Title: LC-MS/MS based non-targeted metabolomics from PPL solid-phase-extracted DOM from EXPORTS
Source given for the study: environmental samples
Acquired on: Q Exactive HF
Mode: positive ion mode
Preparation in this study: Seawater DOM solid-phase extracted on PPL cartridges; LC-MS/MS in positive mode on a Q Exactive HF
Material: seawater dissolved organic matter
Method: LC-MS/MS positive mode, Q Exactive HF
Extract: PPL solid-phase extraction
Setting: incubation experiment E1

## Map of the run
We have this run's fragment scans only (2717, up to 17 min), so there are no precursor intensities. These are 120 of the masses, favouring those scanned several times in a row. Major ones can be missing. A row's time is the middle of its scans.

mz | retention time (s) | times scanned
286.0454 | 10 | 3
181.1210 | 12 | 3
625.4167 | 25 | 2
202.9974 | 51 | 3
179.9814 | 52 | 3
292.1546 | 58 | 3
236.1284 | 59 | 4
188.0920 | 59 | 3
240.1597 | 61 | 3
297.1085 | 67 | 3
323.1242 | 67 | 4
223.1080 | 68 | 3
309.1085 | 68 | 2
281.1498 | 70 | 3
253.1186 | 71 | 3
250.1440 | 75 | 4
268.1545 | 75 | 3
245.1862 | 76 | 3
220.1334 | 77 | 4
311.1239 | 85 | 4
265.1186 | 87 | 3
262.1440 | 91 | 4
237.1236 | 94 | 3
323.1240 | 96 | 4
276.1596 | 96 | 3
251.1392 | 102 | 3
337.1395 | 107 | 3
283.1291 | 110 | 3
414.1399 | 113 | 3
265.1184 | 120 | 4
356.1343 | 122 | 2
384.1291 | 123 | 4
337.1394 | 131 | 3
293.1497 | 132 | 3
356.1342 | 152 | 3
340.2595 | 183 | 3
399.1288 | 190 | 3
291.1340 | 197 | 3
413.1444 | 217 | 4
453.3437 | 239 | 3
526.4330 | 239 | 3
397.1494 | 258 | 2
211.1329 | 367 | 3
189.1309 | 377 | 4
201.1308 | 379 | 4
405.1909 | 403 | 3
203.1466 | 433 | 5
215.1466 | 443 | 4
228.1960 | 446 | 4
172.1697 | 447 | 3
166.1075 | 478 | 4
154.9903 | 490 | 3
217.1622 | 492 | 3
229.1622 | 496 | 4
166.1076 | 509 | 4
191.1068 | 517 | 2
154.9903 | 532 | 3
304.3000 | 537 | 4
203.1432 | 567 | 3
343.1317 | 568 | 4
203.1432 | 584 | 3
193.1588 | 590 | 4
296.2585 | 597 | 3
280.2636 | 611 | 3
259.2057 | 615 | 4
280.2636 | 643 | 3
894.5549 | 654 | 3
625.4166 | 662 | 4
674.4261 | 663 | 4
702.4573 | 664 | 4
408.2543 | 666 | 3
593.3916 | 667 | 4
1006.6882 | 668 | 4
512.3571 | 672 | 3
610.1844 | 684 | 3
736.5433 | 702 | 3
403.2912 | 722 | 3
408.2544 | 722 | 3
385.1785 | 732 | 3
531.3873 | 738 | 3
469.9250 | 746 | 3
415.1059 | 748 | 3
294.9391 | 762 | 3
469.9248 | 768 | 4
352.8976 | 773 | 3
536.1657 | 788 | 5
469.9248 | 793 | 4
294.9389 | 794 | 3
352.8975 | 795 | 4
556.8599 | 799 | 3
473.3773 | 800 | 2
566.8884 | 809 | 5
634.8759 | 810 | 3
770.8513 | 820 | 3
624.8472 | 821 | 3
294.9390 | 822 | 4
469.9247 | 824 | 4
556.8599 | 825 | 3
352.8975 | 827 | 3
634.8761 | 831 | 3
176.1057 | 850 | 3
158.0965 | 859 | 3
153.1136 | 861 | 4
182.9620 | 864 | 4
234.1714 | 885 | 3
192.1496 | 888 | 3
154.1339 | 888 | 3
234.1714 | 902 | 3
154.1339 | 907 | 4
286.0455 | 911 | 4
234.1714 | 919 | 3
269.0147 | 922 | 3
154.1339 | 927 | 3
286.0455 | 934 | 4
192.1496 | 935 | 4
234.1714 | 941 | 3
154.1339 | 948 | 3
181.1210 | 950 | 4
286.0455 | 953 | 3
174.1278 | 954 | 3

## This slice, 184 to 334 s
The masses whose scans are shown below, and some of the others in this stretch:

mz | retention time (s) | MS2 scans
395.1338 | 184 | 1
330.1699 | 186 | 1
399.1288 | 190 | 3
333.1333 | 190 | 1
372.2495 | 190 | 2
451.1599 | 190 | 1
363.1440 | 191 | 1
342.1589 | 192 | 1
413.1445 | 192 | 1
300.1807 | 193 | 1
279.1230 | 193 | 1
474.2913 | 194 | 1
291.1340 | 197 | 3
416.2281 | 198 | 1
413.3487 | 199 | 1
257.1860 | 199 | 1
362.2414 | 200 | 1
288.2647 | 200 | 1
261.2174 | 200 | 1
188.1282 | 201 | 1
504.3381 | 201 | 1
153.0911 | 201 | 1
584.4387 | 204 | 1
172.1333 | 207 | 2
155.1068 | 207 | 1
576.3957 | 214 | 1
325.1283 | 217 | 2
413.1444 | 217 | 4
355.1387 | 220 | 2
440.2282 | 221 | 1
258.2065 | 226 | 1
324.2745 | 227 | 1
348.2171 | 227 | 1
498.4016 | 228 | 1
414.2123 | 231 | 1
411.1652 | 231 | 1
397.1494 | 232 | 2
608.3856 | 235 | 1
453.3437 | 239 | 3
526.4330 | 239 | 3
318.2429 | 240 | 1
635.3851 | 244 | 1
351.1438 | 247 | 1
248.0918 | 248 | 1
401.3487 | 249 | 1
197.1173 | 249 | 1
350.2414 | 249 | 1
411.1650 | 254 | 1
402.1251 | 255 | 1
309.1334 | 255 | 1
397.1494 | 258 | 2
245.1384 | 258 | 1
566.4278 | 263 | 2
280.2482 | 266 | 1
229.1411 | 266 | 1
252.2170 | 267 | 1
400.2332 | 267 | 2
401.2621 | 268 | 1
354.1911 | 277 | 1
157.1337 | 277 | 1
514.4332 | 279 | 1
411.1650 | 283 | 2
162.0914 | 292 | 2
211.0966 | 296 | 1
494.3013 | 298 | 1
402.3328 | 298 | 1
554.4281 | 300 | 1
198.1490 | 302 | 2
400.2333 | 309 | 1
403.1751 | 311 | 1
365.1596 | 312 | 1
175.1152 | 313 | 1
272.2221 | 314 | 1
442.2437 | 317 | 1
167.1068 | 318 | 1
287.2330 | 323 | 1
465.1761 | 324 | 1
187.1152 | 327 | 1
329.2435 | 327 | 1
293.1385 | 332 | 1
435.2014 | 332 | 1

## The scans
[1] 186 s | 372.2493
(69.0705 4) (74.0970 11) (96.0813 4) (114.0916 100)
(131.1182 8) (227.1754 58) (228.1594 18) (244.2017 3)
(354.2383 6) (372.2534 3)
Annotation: Likely formula C18H33N3O5 ([M+H]+, ion C18H34N3O5+). Estimated probability 0.85.

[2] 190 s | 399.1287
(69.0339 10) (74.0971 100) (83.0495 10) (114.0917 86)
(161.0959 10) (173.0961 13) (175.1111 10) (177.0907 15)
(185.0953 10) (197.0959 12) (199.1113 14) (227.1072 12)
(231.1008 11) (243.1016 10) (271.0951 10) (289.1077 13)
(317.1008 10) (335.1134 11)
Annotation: Mass differences fit CH2O2 + H2O to 335.1134. Composition C18H23O10+; not identified further. This scan alone may not settle the call. Much of the strong signal is not assigned to this ion.

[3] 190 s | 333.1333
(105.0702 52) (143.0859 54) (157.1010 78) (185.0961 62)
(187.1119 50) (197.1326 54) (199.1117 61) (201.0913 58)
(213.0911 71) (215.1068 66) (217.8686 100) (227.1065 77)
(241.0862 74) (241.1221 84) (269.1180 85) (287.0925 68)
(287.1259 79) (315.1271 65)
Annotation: Mass differences fit C2H6O to 287.0925, CH2O2 + H2O to 269.1180, C5H8O4 to 201.0913, C6H8O6 to 157.1010. Likely formula C18H20O6 ([M+H]+, ion C18H21O6+). Estimated probability 0.92.

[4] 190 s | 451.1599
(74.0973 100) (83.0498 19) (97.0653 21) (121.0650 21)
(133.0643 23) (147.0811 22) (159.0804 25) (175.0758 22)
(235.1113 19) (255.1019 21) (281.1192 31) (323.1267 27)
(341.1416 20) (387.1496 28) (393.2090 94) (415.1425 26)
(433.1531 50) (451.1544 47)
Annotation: By mass alone: 121.0650 C8H9O+, 97.0653 C6H9O+, 83.0498 C5H7O+. Formula: undetermined. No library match.

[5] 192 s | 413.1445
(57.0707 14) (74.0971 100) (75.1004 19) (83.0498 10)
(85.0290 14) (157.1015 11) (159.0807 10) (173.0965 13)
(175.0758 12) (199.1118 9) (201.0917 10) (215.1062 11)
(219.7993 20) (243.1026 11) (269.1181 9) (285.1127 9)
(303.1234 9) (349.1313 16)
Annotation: Ion formula probably C19H25O10+. Much of the strong signal is not assigned to this ion.

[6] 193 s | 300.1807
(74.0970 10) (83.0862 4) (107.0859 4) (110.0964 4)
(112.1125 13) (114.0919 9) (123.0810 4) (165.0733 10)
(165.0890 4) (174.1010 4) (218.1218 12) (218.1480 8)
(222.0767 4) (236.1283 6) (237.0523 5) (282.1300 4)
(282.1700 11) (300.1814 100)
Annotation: Mass differences fit H2O to 282.1700. Ion formula probably C15H26NO5+.

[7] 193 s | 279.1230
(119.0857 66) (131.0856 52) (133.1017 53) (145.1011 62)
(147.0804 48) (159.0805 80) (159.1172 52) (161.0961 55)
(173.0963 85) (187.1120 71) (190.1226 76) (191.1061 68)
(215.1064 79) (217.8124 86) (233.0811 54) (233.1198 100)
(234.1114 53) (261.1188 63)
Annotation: Mass differences fit C2H6O to 233.0811, C5H8O4 to 147.0804. Composition C15H19O5+; not identified further. Estimated probability 1.00.

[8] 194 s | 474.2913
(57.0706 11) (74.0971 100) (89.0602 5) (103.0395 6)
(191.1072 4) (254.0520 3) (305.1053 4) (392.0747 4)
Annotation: Peaks explained: 103.0395 C4H7O3+, 57.0706 C4H9+. Ion formula probably C20H44NO11+. Estimated probability 0.82.

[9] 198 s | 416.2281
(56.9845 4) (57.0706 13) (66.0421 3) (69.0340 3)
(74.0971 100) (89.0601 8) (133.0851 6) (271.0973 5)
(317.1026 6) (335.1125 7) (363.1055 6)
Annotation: Ion formula probably C20H34NO8+. This ion alone may not settle the call. Estimated probability 0.74.

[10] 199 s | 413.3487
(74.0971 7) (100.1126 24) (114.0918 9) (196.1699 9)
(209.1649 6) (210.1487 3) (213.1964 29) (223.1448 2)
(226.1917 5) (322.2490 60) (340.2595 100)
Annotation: Ion formula probably C22H45N4O3+.

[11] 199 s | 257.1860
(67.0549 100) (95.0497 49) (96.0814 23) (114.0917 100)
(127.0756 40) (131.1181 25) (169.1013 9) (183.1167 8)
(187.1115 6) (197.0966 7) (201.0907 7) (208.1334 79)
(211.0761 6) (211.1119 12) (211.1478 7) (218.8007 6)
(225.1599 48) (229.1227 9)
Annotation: Mass differences fit CH4O to 225.1599. Likely formula C13H24N2O3 ([M+H]+, ion C13H25N2O3+). Estimated probability 0.86.

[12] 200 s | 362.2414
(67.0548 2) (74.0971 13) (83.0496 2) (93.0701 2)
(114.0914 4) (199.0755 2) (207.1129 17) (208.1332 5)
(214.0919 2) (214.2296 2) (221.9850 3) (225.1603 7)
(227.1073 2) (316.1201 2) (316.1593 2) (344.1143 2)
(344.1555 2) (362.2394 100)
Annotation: By mass alone: 114.0914 C6H12NO+, 93.0701 C7H9+, 83.0496 C5H7O+, 74.0971 C4H12N+, 67.0548 C5H7+. Formula: undetermined. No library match.

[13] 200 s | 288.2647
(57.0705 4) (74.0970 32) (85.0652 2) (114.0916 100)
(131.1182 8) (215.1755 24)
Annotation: Candidate ion formulas, none certain: C15H34N3O2+ 0.77. If right, neutral C15H33N3O2, [M+H]+. Under C15H34N3O2+: peaks explained: 215.1755 C11H23N2O2+, 131.1182 C6H15N2O+, 114.0916 C6H12NO+, 74.0970 C4H12N+. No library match.

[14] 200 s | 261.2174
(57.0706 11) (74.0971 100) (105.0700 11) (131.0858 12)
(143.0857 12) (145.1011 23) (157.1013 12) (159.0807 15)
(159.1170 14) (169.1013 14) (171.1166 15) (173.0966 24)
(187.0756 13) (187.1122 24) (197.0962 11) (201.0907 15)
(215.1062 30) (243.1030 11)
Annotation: Ion formula probably C13H29N2O3+. This scan alone may not settle the call. Much of the strong signal is not assigned to this ion.

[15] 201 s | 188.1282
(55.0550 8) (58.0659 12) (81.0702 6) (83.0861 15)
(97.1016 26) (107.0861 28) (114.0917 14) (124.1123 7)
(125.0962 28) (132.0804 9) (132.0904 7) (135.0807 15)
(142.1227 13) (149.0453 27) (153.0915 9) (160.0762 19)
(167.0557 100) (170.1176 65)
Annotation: Mass differences fit H2O to 170.1176, CH2O2 to 142.1227. Composition C9H18NO3+; not identified further. Estimated probability 0.98.
Structure candidates for C9H17NO3 [M+H]+, most likely first:
  9-amino-9-oxononanoic acid, NC(=O)CCCCCCCC(=O)O 0.15
  not listed 0.85

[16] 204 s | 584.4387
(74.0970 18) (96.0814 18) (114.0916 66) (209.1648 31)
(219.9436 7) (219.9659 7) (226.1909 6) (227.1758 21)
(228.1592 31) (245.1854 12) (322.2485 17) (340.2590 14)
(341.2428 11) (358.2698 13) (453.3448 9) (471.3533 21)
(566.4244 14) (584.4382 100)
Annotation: [M+H]+ of C30H57N5O6, probably NCCCCCC(=O)NCCCCCC(=O)NCCCCCC(=O)NCCCCCC(=O)NCCCCCC(=O)O. Estimated probability 0.79.
Structure candidates for C30H57N5O6 [M+H]+, most likely first:
  NCCCCCC(=O)NCCCCCC(=O)NCCCCCC(=O)NCCCCCC(=O)NCCCCCC(=O)O 0.79
  not listed 0.21

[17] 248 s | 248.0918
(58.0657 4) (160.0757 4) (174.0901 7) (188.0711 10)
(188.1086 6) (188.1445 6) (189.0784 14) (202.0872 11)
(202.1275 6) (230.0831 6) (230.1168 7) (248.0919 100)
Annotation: Peaks explained: 202.0872 C12H12NO2+, 188.0711 C11H10NO2+. Composition C13H14NO4+; not identified further. Estimated probability 0.97.
Structure candidates for C13H13NO4 [M+H]+, most likely first:
  2-[7-(dimethylamino)-2-oxochromen-4-yl]acetic acid, CN(C)c1ccc2c(CC(=O)O)cc(=O)oc2c1 0.23
  not listed 0.77

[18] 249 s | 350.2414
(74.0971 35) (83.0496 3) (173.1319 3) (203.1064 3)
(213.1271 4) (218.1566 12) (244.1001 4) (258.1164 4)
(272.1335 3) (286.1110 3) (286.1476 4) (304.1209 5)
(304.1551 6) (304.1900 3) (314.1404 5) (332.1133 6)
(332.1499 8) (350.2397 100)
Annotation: By mass alone: 83.0496 C5H7O+, 74.0971 C4H12N+. Formula: undetermined. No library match.

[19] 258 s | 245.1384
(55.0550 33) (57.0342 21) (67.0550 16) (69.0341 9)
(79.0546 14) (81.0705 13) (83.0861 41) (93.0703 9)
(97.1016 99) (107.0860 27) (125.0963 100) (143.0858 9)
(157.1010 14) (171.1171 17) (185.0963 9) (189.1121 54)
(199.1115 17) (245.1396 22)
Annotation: Fragment formulas: 189.1121 C9H17O4+, 125.0963 C8H13O+, 107.0860 C8H11+, 97.1016 C7H13+, 83.0861 C6H11+, 55.0550 C4H7+. Composition C12H21O5+; not identified further. Estimated probability 1.00.

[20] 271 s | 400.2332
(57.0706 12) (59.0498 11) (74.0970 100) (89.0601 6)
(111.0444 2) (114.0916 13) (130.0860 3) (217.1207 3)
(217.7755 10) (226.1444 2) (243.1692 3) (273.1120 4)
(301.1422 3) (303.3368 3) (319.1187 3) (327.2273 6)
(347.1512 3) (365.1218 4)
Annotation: Composition C20H34NO7+; not identified further. This ion alone may not settle the call. Estimated probability 0.93.

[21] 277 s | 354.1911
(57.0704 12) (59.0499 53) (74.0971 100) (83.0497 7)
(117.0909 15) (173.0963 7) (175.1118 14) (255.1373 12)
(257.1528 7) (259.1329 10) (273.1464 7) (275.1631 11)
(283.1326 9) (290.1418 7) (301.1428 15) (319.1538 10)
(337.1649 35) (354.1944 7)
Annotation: Composition C18H28NO6+; not identified further. Estimated probability 0.97.

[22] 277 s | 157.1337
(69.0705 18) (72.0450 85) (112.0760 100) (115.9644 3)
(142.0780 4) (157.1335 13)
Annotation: Likely formula C8H16N2O ([M+H]+, ion C8H17N2O+). Estimated probability 0.96.
Structure candidates for C8H16N2O [M+H]+, most likely first:
  N,N-dimethylpiperidine-1-carboxamide, CN(C)C(=O)N1CCCCC1 0.43
  not listed 0.57

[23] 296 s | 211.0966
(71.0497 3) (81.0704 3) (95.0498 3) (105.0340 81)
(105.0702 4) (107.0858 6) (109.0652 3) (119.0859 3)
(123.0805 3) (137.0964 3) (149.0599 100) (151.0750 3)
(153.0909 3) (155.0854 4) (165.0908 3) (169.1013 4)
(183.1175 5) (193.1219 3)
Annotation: Likely formula C11H14O4 ([M+H]+, ion C11H15O4+). Estimated probability 0.96.
Structure candidates for C11H14O4 [M+H]+, most likely first:
  2-(2-Hydroxyethoxy)ethyl benzoate, O=C(OCCOCCO)c1ccccc1 0.37
  not listed 0.63

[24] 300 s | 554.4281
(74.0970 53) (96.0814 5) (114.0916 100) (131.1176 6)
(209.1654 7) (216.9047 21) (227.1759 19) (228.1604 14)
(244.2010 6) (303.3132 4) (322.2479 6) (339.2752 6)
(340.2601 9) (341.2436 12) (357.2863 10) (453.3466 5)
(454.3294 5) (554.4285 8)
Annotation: Assigned product ions: 228.1604 C12H22NO3+, 227.1759 C12H23N2O2+, 114.0916 C6H12NO+, 74.0970 C4H12N+. Likely formula C29H55N5O5 ([M+H]+, ion C29H56N5O5+). Estimated probability 0.93.

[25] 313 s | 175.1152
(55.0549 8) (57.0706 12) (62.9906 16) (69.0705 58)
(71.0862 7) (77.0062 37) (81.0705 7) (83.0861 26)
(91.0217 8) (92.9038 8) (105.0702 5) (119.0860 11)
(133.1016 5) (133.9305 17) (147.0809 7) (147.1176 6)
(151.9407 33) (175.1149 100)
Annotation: Ion formula probably C9H19OS+. Estimated probability 0.55.
Structure candidates for C9H18OS [M+H]+, most likely first:
  CCCCCCCCC=S=O (in silico) 0.13
  not listed 0.87

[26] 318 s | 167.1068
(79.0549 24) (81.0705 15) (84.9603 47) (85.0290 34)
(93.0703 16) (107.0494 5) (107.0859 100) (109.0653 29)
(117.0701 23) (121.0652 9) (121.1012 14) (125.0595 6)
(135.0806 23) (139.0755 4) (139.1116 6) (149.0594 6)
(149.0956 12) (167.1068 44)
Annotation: Mass differences fit H2O to 149.0956, CH4O to 135.0806, CH2O2 to 121.1012, C2H4O2 to 107.0859. Likely formula C10H14O2 ([M+H]+, ion C10H15O2+). Estimated probability 0.72.
Structure candidates for C10H14O2 [M+H]+, most likely first:
  methyl 3-cyclohexylprop-2-ynoate, COC(=O)C#CC1CCCCC1 0.07
  3-methoxy-3a,4,5,6,7,7a-hexahydroinden-1-one, COC1=CC(=O)C2CCCCC12 0.06
  not listed 0.87

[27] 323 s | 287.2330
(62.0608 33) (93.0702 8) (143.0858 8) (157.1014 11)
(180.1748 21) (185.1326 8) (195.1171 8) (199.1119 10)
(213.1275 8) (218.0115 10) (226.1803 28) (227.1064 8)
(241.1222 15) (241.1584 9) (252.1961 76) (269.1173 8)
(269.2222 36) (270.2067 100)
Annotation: Assigned ions: 270.2067 C15H28NO3+, 252.1961 C15H26NO2+, 226.1803 C13H24NO2+, 62.0608 C2H8NO+. Likely formula C15H30N2O3 ([M+H]+, ion C15H31N2O3+). Estimated probability 0.92.
Structure candidates for C15H30N2O3 [M+H]+, most likely first:
  NC(=O)CCCCCCCCCCCC(=O)NCCO (in silico) 0.13
  not listed 0.87

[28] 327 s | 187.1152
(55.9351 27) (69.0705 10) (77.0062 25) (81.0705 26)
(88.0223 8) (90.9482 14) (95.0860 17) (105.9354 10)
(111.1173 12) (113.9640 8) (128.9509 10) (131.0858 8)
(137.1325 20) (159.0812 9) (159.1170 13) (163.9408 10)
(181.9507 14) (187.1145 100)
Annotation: Likely formula C10H18OS ([M+H]+, ion C10H19OS+).

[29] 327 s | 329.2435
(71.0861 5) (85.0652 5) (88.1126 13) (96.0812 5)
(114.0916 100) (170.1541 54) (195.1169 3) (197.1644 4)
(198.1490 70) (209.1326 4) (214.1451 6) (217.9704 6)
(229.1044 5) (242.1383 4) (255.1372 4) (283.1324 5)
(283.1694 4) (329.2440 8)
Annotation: Fragment formulas: 214.1451 C11H20NO3+, 198.1490 C11H20NO2+, 170.1541 C10H20NO+, 114.0916 C6H12NO+, 88.1126 C5H14N+, 71.0861 C5H11+. Likely formula C17H32N2O4 ([M+H]+, ion C17H33N2O4+). Estimated probability 0.81.

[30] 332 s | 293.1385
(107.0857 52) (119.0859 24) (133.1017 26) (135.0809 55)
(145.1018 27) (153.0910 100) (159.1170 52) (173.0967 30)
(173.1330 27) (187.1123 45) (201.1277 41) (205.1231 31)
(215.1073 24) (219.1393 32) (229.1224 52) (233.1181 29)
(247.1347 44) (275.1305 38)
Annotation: Mass differences fit CH2O2 to 247.1347, C2H4O2 to 233.1181, CH2O2 + H2O to 229.1224, C2H2O3 to 219.1393. Assigned product ions: 229.1224 C15H17O2+, 187.1123 C13H15O+, 159.1170 C12H15+, 153.0910 C9H13O2+, 135.0809 C9H11O+, 107.0857 C8H11+. Likely formula C16H20O5 ([M+H]+, ion C16H21O5+). Estimated probability 0.86.
Structure candidates for C16H20O5 [M+H]+, most likely first:
  CC1C2(C)C(=O)OCC2(C)C23CC4OC4(C)C12CC(=O)O3 0.10
  not listed 0.90

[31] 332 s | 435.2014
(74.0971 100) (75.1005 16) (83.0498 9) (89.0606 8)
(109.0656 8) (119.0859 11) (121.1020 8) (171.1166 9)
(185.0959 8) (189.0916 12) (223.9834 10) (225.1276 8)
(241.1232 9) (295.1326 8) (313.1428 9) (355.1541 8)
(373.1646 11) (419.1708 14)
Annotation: Ion formula probably C23H31O8+. Much of the strong signal is not assigned to this ion.

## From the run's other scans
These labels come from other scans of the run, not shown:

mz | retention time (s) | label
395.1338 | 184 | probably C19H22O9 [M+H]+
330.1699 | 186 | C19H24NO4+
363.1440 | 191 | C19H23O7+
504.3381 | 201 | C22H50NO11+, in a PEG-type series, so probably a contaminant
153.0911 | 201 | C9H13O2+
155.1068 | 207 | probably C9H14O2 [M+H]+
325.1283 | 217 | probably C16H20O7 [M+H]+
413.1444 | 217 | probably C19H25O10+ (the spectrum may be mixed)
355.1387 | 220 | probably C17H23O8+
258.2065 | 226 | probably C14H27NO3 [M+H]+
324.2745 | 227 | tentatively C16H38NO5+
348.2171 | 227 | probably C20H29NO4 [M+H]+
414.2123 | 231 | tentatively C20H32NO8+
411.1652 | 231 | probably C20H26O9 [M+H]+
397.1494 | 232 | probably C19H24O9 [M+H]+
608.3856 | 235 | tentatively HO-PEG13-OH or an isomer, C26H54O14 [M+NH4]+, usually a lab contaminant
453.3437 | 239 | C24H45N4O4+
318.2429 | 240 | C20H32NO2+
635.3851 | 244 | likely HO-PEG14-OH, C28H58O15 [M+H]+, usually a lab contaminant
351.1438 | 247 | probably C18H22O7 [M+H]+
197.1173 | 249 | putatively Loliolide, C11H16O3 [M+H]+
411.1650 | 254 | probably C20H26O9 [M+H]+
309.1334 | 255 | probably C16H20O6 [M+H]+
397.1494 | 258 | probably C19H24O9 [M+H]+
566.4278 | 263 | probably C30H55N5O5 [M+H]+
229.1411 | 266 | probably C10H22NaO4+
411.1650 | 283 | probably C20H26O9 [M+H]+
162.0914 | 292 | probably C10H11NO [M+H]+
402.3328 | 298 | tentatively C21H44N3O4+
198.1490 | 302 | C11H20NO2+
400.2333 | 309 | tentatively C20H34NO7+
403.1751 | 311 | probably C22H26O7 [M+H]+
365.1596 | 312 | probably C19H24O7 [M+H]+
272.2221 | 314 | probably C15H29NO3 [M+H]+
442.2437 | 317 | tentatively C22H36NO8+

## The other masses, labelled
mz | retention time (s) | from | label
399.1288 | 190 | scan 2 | probably C18H23O10+ (the spectrum may be mixed)
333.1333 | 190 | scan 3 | probably C18H20O6 [M+H]+
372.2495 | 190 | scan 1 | probably C18H33N3O5 [M+H]+
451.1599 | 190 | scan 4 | not assigned
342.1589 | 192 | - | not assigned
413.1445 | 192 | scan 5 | tentatively C19H25O10+ (the spectrum may be mixed)
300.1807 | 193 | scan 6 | tentatively C15H26NO5+
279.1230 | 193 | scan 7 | C15H19O5+
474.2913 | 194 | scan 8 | tentatively C20H44NO11+
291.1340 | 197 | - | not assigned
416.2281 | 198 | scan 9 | tentatively C20H34NO8+
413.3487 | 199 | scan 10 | tentatively C22H45N4O3+
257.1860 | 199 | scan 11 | probably C13H24N2O3 [M+H]+
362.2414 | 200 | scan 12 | not assigned
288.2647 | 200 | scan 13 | not assigned
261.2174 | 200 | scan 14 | tentatively C13H29N2O3+ (the spectrum may be mixed)
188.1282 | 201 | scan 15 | C9H18NO3+
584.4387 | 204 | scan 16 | likely NCCCCCC(=O)NCCCCCC(=O)NCCCCCC(=O)NCCCCCC(=O)NCCCCCC(=O)O, C30H57N5O6 [M+H]+, usually a lab contaminant
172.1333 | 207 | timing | probably [M+NH4]+ of the molecule that gives 155.1068 (C9H14O2)
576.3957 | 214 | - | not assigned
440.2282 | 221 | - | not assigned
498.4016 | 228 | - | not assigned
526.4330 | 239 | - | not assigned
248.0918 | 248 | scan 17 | C13H14NO4+
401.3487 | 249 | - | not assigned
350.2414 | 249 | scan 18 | not assigned
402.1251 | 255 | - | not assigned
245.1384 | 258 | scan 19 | C12H21O5+
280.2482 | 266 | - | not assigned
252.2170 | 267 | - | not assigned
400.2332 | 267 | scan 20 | probably C20H34NO7+
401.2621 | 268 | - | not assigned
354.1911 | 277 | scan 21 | C18H28NO6+
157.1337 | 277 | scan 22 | probably C8H16N2O [M+H]+
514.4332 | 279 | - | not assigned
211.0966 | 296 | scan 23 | probably C11H14O4 [M+H]+
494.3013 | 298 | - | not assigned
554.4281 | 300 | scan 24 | probably C29H55N5O5 [M+H]+
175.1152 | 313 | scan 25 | tentatively C9H19OS+
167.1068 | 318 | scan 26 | probably C10H14O2 [M+H]+
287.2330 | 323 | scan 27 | probably C15H30N2O3 [M+H]+
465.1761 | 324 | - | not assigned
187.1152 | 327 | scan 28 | probably C10H18OS [M+H]+
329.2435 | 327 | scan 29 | probably C17H32N2O4 [M+H]+
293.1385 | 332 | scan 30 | probably C16H20O5 [M+H]+
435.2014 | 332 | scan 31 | tentatively C23H31O8+ (the spectrum may be mixed)

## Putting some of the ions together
- At 207 s, 2 masses probably come from one molecule, C9H14O2: 155.1068 [M+H]+ and 172.1333 [M+NH4]+.